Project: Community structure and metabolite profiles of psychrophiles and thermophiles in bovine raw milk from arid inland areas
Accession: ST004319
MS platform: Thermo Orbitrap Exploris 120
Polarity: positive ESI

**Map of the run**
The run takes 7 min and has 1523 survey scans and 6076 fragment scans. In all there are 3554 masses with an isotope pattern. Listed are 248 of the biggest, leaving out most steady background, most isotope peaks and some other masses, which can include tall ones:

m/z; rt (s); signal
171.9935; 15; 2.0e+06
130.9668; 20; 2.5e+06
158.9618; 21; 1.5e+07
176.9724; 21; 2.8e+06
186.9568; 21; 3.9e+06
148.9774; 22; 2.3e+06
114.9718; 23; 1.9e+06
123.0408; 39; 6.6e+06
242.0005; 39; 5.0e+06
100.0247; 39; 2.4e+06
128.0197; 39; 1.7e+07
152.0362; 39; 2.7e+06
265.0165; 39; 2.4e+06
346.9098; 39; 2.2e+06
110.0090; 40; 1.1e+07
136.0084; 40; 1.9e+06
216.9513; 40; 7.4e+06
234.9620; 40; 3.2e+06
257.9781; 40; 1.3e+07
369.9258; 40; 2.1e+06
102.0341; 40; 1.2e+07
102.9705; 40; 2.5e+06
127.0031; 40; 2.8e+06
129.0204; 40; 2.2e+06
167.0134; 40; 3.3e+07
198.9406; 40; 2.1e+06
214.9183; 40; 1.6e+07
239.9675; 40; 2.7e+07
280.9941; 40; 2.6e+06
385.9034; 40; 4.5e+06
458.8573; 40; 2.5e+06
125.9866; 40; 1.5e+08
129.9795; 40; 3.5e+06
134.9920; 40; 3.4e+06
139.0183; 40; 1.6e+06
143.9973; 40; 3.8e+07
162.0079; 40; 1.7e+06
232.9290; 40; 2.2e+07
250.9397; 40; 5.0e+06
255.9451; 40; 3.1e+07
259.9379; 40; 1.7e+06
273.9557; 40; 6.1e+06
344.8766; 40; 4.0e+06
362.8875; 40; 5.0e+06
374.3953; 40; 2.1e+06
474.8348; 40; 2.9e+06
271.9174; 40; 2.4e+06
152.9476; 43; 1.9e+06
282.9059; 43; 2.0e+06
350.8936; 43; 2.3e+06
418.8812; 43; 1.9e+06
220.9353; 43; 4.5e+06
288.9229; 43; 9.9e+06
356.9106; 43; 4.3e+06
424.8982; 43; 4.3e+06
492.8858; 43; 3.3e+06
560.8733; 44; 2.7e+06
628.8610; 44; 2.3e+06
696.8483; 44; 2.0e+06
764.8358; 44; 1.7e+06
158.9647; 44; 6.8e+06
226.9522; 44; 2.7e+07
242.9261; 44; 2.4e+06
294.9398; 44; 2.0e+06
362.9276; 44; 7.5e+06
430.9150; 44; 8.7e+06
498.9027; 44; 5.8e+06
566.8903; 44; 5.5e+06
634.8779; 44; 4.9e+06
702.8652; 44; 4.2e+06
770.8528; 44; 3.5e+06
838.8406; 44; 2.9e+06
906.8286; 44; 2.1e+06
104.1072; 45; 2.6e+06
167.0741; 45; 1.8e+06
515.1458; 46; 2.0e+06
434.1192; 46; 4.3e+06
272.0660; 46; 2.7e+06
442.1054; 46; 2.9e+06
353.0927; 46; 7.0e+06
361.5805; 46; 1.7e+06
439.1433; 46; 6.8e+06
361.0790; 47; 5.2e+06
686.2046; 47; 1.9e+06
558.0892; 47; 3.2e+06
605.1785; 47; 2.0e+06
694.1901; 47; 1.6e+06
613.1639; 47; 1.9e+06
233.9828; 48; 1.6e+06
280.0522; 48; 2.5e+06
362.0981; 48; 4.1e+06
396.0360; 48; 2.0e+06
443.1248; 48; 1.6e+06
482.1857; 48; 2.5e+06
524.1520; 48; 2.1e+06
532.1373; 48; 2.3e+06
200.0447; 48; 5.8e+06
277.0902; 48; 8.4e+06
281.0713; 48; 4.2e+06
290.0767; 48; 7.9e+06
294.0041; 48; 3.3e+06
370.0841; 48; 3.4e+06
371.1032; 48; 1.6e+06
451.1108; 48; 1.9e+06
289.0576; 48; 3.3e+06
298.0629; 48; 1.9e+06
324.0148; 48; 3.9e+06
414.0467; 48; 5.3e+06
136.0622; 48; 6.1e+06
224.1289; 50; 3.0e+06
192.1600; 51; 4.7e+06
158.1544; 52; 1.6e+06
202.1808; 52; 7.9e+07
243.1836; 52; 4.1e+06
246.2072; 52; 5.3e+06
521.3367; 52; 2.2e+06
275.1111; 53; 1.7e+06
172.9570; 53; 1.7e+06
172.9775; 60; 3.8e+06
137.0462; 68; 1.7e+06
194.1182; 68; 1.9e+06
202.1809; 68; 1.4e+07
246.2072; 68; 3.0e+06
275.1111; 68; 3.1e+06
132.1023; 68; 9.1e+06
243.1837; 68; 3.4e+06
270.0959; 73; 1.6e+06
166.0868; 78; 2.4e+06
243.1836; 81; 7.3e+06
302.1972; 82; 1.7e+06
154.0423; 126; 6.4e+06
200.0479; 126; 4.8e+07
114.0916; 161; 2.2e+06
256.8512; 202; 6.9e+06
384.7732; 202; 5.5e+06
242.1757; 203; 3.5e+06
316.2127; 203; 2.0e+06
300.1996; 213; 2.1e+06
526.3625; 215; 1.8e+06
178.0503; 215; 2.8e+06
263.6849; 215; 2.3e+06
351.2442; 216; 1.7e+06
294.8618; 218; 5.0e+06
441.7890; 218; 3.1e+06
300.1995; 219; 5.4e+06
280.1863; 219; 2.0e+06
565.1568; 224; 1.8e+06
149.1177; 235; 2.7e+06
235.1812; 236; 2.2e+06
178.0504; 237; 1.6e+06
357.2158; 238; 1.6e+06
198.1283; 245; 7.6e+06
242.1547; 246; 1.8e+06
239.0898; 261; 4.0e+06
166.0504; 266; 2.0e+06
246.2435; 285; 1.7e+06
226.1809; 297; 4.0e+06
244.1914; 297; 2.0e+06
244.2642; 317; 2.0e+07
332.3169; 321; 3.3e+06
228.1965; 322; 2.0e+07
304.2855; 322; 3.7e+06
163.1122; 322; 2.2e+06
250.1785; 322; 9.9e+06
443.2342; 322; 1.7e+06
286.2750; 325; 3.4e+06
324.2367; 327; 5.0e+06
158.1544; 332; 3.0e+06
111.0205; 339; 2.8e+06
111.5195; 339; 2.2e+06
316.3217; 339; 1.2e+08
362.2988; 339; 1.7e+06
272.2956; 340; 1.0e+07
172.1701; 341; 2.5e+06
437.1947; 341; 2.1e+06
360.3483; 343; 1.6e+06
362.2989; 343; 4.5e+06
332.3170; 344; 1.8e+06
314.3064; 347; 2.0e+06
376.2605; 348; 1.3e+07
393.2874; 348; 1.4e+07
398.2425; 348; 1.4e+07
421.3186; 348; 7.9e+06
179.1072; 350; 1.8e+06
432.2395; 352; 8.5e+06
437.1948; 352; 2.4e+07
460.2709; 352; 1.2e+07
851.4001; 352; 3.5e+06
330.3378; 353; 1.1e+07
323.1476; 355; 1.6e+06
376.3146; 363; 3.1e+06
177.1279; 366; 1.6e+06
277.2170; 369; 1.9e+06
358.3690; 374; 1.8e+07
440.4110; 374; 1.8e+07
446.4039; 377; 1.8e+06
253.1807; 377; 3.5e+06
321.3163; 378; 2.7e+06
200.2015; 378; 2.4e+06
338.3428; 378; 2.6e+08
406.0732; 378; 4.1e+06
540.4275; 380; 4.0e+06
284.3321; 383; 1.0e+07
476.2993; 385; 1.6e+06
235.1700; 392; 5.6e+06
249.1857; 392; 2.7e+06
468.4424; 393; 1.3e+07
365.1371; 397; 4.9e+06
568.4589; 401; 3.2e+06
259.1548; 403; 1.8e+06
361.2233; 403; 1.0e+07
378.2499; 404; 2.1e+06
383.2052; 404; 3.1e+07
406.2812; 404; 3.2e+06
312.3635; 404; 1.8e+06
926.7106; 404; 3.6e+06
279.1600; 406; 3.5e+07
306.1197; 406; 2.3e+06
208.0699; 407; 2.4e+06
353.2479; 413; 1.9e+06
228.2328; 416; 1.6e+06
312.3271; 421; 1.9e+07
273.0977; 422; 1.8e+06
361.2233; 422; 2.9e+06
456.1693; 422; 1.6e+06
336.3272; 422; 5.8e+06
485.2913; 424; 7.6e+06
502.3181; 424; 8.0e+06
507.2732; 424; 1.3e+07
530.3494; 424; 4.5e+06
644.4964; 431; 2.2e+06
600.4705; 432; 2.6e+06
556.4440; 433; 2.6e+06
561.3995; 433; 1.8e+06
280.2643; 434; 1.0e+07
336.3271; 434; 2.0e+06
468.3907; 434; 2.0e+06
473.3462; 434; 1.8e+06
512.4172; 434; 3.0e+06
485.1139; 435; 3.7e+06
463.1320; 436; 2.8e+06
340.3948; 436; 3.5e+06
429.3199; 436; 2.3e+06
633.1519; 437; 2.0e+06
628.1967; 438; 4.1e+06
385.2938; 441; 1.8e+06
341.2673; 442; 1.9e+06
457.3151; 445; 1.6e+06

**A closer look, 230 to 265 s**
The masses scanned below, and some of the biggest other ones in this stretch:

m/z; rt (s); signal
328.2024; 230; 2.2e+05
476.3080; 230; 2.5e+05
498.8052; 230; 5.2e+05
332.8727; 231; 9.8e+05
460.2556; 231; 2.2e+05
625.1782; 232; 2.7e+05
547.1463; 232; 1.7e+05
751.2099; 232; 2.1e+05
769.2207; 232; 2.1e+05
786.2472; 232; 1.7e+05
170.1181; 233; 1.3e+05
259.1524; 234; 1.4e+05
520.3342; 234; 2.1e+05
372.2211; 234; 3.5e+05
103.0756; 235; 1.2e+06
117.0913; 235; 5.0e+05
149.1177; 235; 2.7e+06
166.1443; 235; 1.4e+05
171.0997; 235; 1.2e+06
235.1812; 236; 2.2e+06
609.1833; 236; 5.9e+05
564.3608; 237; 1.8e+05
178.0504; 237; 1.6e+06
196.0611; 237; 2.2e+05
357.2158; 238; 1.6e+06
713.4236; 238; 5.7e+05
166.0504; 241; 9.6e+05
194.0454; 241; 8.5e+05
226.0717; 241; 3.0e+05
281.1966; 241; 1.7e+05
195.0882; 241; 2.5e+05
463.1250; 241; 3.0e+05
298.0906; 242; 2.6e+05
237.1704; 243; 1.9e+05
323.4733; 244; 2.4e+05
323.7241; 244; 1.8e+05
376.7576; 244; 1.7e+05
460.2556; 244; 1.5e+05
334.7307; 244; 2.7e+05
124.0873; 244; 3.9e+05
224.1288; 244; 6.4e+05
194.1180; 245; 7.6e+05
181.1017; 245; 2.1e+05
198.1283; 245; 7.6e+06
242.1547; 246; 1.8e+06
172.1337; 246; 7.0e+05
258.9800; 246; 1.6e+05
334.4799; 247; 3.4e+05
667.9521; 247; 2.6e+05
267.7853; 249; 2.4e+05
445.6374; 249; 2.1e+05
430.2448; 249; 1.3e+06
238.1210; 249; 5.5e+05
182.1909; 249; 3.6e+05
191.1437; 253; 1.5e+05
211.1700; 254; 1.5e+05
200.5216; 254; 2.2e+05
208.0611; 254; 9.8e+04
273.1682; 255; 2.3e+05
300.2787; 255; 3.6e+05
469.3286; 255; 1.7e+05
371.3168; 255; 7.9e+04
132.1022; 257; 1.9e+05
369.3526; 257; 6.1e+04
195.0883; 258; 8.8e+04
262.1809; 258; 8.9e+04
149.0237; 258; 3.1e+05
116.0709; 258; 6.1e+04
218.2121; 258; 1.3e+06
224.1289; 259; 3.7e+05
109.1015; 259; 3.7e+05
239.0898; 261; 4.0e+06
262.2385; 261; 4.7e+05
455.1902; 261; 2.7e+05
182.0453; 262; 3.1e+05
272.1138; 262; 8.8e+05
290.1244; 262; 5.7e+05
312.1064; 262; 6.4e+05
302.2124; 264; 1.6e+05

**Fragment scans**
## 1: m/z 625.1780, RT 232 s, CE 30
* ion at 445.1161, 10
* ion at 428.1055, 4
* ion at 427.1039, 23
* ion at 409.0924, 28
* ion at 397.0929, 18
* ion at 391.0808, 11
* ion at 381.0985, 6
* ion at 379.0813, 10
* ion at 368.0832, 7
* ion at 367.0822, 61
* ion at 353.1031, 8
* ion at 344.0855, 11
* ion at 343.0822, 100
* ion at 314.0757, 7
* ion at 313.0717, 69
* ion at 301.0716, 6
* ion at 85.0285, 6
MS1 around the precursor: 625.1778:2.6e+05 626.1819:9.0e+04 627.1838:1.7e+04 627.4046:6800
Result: Composition C28H33O16+; not identified further.

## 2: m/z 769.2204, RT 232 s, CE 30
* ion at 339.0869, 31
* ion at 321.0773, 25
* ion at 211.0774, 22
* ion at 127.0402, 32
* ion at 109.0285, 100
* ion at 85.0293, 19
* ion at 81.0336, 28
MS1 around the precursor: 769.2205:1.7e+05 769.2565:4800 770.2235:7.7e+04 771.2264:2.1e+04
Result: Best ion formula, uncertain: C34H41O20+. This ion alone may not settle the call.

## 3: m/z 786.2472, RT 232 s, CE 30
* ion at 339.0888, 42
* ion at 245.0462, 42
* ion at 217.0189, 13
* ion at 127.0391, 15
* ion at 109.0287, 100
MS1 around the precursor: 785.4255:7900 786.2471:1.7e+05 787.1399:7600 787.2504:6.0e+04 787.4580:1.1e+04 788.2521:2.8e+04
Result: Fragment formulas: 127.0391 C6H7O3+, 109.0287 C6H5O2+. Best ion formula, uncertain: C34H44NO20+.

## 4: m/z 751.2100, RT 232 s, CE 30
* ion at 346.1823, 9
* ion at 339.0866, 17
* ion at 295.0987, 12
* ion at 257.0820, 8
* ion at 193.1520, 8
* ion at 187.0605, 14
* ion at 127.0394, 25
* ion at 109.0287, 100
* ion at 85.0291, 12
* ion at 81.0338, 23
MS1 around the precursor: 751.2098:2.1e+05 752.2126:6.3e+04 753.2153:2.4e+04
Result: Best ion formula, uncertain: C34H39O19+.

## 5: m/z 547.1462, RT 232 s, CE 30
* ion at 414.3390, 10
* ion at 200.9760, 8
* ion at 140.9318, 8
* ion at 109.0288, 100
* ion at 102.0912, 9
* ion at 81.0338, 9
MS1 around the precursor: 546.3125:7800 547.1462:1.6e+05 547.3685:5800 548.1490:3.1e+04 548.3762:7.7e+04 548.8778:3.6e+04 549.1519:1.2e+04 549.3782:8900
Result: Best ion formula, uncertain: C26H27O13+. This ion alone may not settle the call.

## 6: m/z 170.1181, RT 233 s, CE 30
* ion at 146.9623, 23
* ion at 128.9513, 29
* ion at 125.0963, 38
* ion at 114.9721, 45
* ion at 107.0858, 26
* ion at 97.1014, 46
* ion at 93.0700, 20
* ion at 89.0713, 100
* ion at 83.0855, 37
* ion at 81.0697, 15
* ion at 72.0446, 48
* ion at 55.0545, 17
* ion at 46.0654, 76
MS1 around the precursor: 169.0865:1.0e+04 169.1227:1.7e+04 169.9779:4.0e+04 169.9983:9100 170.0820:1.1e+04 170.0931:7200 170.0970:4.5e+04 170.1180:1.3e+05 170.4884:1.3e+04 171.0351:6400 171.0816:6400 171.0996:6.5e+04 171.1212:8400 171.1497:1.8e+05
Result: Precursor loses CH3NO to 125.0963. Composition C9H16NO2+; not identified further.

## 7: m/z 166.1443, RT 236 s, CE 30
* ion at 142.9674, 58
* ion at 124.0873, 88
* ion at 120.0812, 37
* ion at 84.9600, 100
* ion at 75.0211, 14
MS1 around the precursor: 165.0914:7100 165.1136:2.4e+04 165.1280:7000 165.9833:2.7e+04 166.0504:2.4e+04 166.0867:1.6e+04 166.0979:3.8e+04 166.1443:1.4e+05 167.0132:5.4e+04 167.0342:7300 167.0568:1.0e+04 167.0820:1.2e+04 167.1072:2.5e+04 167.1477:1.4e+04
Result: Composition C7H20NO3+; not identified further. This ion alone may not settle the call. Much of the strong signal is not assigned to this ion.

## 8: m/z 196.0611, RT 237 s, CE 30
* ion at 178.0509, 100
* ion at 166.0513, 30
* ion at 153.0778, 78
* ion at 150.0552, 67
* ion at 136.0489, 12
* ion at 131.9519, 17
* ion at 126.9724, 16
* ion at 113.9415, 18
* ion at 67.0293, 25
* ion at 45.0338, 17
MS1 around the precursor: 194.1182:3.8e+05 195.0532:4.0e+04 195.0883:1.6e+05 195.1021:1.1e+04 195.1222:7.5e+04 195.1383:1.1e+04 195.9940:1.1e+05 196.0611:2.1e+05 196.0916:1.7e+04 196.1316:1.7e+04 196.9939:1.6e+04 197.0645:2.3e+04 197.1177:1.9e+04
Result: Precursor loses H2O to 178.0509, CH2O to 166.0513, CH2O2 to 150.0552. Fragments: 178.0509 C9H8NO3+, 166.0513 C8H8NO3+, 150.0552 C8H8NO2+, 45.0338 C2H5O+. Best ion formula, uncertain: C9H10NO4+.
Chance of each structure for C9H9NO4 [M+H]+: 3-(p-nitrophenyl)propanoic acid, O=C(O)CCc1ccc([N+](=O)[O-])cc1: 0.11; other: 0.89

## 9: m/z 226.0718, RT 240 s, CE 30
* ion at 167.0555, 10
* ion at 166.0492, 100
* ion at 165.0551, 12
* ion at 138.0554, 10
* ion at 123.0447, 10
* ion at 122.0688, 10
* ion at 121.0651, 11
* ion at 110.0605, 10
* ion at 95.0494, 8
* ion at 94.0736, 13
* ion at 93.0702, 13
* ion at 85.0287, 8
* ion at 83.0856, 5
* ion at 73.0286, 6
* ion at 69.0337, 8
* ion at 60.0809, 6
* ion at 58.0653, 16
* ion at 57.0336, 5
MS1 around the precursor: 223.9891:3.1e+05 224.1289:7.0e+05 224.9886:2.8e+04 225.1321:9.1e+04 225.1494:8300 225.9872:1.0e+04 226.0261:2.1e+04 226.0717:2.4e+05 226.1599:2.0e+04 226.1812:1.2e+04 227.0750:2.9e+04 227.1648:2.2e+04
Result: Best ion formula, uncertain: C10H12NO5+. The call may need more than this one scan.

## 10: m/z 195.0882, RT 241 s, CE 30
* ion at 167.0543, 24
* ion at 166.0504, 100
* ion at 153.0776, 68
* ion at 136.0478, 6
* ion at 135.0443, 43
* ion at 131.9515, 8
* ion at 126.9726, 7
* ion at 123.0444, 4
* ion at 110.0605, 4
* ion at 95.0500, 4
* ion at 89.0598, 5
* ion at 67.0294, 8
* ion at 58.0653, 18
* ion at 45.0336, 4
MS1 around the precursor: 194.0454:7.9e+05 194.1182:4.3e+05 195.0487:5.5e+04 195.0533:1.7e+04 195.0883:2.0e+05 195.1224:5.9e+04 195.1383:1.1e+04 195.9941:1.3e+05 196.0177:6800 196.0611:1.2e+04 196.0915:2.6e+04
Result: Precursor loses C2H2O to 153.0776. Composition C8H11N4O2+; not identified further.

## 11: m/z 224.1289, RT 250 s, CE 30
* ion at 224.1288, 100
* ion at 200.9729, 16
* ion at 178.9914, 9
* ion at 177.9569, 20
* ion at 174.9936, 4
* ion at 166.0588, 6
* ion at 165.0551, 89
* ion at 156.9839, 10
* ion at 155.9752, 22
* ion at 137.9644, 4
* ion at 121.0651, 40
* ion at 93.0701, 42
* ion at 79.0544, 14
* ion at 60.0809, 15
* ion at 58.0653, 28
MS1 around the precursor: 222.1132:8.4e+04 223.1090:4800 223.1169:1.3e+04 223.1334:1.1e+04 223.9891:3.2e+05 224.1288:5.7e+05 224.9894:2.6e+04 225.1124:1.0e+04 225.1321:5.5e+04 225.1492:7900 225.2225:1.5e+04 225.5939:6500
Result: Assigned ions: 165.0551 C9H9O3+, 121.0651 C8H9O+, 93.0701 C7H9+. Composition C12H18NO3+; not identified further.

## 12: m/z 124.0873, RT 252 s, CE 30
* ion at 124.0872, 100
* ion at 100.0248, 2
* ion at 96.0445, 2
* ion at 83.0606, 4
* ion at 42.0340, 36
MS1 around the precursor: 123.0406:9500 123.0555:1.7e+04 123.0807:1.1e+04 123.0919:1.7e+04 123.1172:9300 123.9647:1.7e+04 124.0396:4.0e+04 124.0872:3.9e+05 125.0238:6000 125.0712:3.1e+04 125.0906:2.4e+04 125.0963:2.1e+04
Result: Fragment formulas: 83.0606 C4H7N2+, 42.0340 C2H4N+. C6H10N3+; most likely C6H9N3 as [M+H]+. No structure assigned.
Chance of each structure for C6H9N3 [M+H]+: 2,4,6-trimethyl-1,3,5-triazine, Cc1nc(C)nc(C)n1: 0.43; 3,3'-Iminobispropanenitrile, N#CCCNCCC#N: 0.10; 2,5-dimethylpyrimidin-4-amine, Cc1ncc(C)c(N)n1: 0.03; other: 0.44

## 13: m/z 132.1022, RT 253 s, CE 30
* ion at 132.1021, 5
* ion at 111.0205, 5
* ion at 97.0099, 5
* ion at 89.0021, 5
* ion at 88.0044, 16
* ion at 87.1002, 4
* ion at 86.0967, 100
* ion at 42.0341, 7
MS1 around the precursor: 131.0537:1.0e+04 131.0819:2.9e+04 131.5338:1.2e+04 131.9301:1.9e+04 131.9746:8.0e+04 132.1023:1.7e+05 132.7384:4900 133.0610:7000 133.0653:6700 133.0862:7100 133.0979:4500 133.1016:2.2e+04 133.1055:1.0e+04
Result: Peaks explained: 86.0967 C5H12N+, 42.0341 C2H4N+. C6H14NO2+; most likely C6H13NO2 as [M+H]+. No structure assigned. Class: Carboxylic acids and derivatives.
Chance of each structure for C6H13NO2 [M+H]+: Leucine, CC(C)CC(N)C(=O)O: 0.13; Isoleucine, CCC(C)C(N)C(=O)O: 0.06; Norleucine, CCCCC(N)C(=O)O: 0.04; other: 0.77

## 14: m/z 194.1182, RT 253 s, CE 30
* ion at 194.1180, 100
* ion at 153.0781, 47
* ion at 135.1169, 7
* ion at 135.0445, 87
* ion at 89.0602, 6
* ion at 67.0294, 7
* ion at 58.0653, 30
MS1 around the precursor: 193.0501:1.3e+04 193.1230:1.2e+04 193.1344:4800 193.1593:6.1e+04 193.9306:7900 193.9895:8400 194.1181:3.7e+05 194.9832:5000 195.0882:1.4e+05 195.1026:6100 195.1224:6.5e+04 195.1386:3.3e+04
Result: Peaks explained: 135.1169 C10H15+, 135.0445 C8H7O2+, 58.0653 C3H8N+. Composition C11H16NO2+; not identified further.

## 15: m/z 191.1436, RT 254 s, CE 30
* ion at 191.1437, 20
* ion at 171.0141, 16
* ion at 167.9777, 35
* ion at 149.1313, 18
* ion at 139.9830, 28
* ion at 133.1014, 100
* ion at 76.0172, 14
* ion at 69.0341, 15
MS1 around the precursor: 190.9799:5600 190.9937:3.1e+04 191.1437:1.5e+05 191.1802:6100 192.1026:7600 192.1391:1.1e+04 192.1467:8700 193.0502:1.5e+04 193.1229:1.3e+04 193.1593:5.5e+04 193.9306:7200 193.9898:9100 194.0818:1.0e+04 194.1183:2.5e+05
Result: Assigned ions: 133.1014 C10H13+, 69.0341 C4H5O+. C13H19O+; most likely C13H18O as [M+H]+. No structure assigned.
Chance of each structure for C13H18O [M+H]+: 3-(4-Isopropylphenyl)isobutyraldehyde, CC(C=O)Cc1ccc(C(C)C)cc1: 0.34; other: 0.66

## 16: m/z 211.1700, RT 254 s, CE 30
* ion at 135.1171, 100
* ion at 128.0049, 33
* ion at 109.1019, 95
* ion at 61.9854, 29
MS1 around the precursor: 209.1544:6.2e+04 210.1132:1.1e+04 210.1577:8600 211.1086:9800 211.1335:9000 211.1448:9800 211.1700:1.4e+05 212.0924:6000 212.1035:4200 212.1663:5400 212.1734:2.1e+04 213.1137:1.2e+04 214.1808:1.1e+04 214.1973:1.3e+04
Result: Composition C13H23O2+; not identified further.

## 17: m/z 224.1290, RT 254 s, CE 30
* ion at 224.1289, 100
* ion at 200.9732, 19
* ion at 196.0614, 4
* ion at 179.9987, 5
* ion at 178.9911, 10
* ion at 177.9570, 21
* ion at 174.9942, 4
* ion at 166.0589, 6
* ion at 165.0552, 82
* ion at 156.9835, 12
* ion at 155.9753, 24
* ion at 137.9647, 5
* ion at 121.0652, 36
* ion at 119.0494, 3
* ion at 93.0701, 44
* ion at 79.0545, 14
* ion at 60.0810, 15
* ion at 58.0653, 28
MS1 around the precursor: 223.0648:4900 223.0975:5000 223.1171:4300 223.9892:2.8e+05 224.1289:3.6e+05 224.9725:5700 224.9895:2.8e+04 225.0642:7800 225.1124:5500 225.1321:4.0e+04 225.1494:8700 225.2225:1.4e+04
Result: Composition C12H18NO3+; not identified further.

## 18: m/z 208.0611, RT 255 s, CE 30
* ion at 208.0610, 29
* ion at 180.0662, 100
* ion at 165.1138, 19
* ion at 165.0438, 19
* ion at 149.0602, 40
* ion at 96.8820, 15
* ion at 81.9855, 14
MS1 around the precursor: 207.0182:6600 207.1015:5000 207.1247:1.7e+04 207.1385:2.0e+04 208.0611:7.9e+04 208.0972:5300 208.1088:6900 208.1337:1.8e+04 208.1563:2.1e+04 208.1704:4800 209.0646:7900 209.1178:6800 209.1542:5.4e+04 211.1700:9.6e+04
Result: Precursor loses CO to 180.0662. Best ion formula, uncertain: C10H10NO4+.
Chance of each structure: 8-methoxy-3-oxo-4H-1,4-benzoxazine-6-carbaldehyde, COc1cc(C=O)cc2c1OCC(=O)N2 as [M+H]+: 0.11; 6-methyl-8H-[1,3]dioxolo[4,5-g][1,4]benzoxazin-7-one, CC1Oc2cc3c(cc2NC1=O)OCO3 as [M+H]+: 0.04; HDMBOA, COc1ccc2c(c1)OC(O)C(=O)N2OC as [M+H-H2O]+: 0.03; other: 0.82

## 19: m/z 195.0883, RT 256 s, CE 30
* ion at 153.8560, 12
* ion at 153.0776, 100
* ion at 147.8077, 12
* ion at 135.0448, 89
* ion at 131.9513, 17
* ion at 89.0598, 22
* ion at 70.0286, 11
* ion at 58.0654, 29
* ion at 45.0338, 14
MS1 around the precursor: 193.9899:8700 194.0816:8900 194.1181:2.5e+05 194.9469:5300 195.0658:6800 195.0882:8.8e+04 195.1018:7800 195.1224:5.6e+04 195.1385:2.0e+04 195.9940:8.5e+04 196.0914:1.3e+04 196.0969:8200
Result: Fragment formulas: 153.0776 C6H9N4O+, 58.0654 C3H8N+, 45.0338 C2H5O+. Composition C8H11N4O2+; not identified further.

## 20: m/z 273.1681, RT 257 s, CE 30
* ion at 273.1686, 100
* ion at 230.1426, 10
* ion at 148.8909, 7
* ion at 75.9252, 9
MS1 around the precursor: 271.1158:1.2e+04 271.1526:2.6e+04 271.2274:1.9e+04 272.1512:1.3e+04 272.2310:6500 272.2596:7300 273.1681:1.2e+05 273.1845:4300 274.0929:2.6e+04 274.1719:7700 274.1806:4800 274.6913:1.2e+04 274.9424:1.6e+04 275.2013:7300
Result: Composition C12H26NaO5+; not identified further. This ion alone may not settle the call.

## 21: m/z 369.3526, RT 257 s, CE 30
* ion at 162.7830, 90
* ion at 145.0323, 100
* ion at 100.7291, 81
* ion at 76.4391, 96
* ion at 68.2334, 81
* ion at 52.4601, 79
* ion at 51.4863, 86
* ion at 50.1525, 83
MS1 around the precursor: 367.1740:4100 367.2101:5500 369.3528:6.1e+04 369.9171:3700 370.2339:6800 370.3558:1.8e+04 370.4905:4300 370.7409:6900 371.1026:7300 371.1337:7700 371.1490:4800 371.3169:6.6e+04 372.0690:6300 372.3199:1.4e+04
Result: Best ion formula, uncertain: C27H45+. A better scan would help confirm this. Much of the strong signal is not assigned to this ion.

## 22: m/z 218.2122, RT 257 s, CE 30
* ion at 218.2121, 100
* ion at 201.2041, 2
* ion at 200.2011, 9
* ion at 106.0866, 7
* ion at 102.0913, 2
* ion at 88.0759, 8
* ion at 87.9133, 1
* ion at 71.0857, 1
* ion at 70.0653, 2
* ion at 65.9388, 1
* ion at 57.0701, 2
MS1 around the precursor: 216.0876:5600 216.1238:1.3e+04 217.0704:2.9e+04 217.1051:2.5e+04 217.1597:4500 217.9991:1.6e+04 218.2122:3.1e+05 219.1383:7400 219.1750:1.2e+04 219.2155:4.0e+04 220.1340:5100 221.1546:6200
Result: Precursor loses H2O to 200.2011. [M+H]+ of C12H27NO2; best candidate, uncertain: 2-[2-hydroxyethyl(octyl)amino]ethanol, CCCCCCCCN(CCO)CCO. Class: Organonitrogen compounds.
Chance of each structure: 2-[2-hydroxyethyl(octyl)amino]ethanol, CCCCCCCCN(CCO)CCO as [M+H]+: 0.58; Dodecanoic acid, CCCCCCCCCCCC(=O)O as [M+NH4]+: 0.07; other: 0.35

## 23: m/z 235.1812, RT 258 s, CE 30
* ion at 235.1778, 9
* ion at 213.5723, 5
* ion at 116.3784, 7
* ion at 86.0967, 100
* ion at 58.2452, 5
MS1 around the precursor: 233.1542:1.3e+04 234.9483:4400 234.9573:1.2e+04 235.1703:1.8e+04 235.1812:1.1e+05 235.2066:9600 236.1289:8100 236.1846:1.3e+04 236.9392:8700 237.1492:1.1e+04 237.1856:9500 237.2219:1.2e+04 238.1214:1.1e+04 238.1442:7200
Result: C14H23N2O+; most likely C14H22N2O as [M+H]+. No structure assigned. A better scan would help confirm this.

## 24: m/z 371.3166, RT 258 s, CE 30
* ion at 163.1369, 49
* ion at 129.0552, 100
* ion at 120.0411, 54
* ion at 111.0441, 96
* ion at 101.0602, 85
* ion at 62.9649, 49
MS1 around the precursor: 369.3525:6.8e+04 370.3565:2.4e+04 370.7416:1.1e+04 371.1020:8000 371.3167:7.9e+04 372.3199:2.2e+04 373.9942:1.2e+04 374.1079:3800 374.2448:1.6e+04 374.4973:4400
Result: [M+H]+ of C22H42O4; best candidate, uncertain: Di(2-ethylhexyl) adipate, CCCCC(CC)COC(=O)CCCCC(=O)OCC(CC)CCCC.
Chance of each structure for C22H42O4 [M+H]+: Di(2-ethylhexyl) adipate, CCCCC(CC)COC(=O)CCCCC(=O)OCC(CC)CCCC: 0.54; Dioctyl adipate, CCCCCCCCOC(=O)CCCCC(=O)OCCCCCCCC: 0.10; other: 0.36

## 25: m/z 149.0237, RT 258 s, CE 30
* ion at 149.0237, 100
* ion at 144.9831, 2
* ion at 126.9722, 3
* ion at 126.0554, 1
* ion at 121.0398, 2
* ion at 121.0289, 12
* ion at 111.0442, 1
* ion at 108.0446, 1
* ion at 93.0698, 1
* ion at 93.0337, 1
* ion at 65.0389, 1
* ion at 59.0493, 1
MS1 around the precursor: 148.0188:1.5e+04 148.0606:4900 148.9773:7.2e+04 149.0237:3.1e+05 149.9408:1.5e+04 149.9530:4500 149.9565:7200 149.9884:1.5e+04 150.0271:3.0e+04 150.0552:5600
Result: Composition C8H5O3+; not identified further. Possibly formed in the source.

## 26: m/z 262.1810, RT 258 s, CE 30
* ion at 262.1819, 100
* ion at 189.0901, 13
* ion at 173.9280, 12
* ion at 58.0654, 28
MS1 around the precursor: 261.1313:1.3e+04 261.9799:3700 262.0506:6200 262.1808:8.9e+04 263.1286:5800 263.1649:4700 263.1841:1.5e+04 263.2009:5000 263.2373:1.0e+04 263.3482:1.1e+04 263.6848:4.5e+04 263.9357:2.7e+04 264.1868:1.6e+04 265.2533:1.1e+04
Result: Composition C16H24NO2+; not identified further. A better scan would help confirm this.

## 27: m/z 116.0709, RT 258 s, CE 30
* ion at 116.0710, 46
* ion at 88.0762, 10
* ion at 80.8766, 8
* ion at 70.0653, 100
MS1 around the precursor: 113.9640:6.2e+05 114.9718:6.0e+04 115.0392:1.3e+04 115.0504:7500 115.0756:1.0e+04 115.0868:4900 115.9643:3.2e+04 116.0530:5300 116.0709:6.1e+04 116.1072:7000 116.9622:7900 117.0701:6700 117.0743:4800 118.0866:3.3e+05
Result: Composition C5H10NO2+; not identified further. Class: Carboxylic acids and derivatives. Possibly formed in the source.

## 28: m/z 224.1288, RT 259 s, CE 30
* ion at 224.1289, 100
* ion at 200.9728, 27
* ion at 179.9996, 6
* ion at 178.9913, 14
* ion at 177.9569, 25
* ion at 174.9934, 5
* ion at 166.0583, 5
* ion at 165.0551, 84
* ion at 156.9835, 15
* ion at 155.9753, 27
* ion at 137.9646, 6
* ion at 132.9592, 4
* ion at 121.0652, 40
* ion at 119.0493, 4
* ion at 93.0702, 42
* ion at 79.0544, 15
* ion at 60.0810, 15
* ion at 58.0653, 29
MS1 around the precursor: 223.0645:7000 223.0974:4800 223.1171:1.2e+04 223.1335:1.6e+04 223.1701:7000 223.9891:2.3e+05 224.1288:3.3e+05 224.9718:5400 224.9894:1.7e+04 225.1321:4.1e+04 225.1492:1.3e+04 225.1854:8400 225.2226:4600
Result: Fragments: 165.0551 C9H9O3+, 93.0702 C7H9+. Composition C12H18NO3+; not identified further.

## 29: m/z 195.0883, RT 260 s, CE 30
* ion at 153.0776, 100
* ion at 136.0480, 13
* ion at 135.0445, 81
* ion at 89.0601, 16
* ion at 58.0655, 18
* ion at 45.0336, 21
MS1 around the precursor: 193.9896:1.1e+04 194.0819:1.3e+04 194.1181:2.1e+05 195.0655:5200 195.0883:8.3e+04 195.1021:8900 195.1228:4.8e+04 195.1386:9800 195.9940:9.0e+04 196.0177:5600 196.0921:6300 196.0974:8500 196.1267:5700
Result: Assigned product ions: 153.0776 C6H9N4O+, 58.0655 C3H8N+, 45.0336 C2H5O+. Composition C8H11N4O2+; not identified further.

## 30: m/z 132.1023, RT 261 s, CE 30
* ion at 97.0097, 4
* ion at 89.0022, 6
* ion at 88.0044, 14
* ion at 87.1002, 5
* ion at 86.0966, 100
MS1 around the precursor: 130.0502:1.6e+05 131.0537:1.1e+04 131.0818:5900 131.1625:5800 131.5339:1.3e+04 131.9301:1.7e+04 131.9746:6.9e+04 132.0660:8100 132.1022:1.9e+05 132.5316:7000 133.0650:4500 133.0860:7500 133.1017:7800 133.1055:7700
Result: C6H14NO2+; most likely C6H13NO2 as [M+H]+. No structure assigned. Class: Carboxylic acids and derivatives.
Chance of each structure for C6H13NO2 [M+H]+: Leucine, CC(C)CC(N)C(=O)O: 0.13; Isoleucine, CCC(C)C(N)C(=O)O: 0.06; Norleucine, CCCCC(N)C(=O)O: 0.04; other: 0.77

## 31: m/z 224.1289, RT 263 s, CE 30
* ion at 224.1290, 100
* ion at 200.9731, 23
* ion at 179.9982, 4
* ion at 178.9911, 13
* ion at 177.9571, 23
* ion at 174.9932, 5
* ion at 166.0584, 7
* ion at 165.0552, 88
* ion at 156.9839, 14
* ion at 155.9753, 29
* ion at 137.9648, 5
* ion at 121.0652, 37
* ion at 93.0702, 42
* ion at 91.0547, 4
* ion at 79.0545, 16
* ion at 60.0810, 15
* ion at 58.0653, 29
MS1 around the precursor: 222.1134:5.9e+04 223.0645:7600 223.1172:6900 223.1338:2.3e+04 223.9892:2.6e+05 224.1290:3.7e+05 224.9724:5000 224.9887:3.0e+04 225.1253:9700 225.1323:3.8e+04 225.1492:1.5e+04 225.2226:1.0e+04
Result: Composition C12H18NO3+; not identified further.

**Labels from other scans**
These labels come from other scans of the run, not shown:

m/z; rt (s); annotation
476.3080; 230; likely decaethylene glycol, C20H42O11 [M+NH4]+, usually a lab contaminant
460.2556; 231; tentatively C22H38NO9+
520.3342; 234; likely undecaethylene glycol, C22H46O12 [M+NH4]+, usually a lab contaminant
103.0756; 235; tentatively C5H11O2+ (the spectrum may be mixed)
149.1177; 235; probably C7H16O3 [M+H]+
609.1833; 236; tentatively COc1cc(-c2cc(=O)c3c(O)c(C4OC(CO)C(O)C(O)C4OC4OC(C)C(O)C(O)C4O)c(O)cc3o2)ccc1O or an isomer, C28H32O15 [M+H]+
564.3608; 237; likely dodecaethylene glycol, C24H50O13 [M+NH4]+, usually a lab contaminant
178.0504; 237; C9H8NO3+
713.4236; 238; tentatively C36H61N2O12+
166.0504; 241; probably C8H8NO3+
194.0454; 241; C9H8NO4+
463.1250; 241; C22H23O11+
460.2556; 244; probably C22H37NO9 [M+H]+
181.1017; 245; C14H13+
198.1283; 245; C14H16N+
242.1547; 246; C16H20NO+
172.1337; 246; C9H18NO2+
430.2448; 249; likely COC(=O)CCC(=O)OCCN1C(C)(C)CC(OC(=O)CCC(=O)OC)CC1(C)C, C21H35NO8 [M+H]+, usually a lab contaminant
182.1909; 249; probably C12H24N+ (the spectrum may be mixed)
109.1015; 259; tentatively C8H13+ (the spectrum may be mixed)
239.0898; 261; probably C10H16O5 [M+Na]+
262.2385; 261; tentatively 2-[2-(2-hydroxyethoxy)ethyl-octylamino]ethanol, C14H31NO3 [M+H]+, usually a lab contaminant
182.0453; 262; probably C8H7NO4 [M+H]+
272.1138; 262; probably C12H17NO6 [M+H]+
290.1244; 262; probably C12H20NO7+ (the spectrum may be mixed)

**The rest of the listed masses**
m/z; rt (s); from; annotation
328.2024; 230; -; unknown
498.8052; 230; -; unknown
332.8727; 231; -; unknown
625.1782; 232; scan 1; C28H33O16+
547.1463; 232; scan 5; tentatively C26H27O13+
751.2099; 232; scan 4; tentatively C34H39O19+
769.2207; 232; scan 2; tentatively C34H41O20+
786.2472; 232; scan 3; tentatively C34H44NO20+
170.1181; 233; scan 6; C9H16NO2+
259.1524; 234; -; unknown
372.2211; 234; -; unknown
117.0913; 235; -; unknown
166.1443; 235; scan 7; probably C7H20NO3+ (the spectrum may be mixed)
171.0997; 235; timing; probably [M+Na]+ of the molecule that gives 149.1177 (C7H16O3)
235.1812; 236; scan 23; probably C14H22N2O [M+H]+
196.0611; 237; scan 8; tentatively C9H10NO4+
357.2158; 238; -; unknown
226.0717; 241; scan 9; tentatively C10H12NO5+
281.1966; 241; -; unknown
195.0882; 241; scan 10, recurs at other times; probably C8H11N4O2+ (perhaps background, or a peak's tail)
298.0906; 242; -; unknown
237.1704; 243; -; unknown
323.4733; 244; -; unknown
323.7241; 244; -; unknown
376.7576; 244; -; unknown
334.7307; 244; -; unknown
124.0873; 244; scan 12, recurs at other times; probably C6H9N3 [M+H]+ (perhaps background, or a peak's tail)
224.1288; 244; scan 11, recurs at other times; C12H18NO3+ (perhaps background, or a peak's tail)
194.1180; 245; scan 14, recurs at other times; C11H16NO2+ (perhaps background, or a peak's tail)
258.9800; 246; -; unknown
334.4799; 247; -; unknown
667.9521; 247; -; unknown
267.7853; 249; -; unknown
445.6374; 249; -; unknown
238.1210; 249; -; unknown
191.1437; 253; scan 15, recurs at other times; probably C13H18O [M+H]+ (perhaps background, or a peak's tail)
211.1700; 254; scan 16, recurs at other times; C13H23O2+ (perhaps background, or a peak's tail)
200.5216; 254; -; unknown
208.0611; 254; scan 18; tentatively C10H10NO4+
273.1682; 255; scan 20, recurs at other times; probably C12H26NaO5+ (perhaps background, or a peak's tail)
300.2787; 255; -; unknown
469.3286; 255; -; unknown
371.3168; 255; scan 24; tentatively Di(2-ethylhexyl) adipate, C22H42O4 [M+H]+, usually a lab contaminant
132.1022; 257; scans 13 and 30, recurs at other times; probably C6H13NO2 [M+H]+ (perhaps background, or a peak's tail)
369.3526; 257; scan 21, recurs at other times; tentatively C27H45+ (the spectrum may be mixed) (perhaps background, or a peak's tail)
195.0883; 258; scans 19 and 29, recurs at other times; C8H11N4O2+ (perhaps background, or a peak's tail)
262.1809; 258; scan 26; probably C16H24NO2+
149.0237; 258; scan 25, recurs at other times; C8H5O3+ (perhaps background, or a peak's tail)
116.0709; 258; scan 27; C5H10NO2+
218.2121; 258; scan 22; tentatively 2-[2-hydroxyethyl(octyl)amino]ethanol, C12H27NO2 [M+H]+, usually a lab contaminant
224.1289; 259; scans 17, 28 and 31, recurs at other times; C12H18NO3+ (perhaps background, or a peak's tail)
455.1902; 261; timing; probably [2M+Na]+ of the molecule that gives 239.0898 (C10H16O5)
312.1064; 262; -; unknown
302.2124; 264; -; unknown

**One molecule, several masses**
- At 235 s, 2 masses probably come from one molecule, C7H16O3: 149.1177 [M+H]+ and 171.0997 [M+Na]+.
- At 261 s, 2 masses probably come from one molecule, C10H16O5: 239.0898 [M+Na]+ and 455.1902 [2M+Na]+.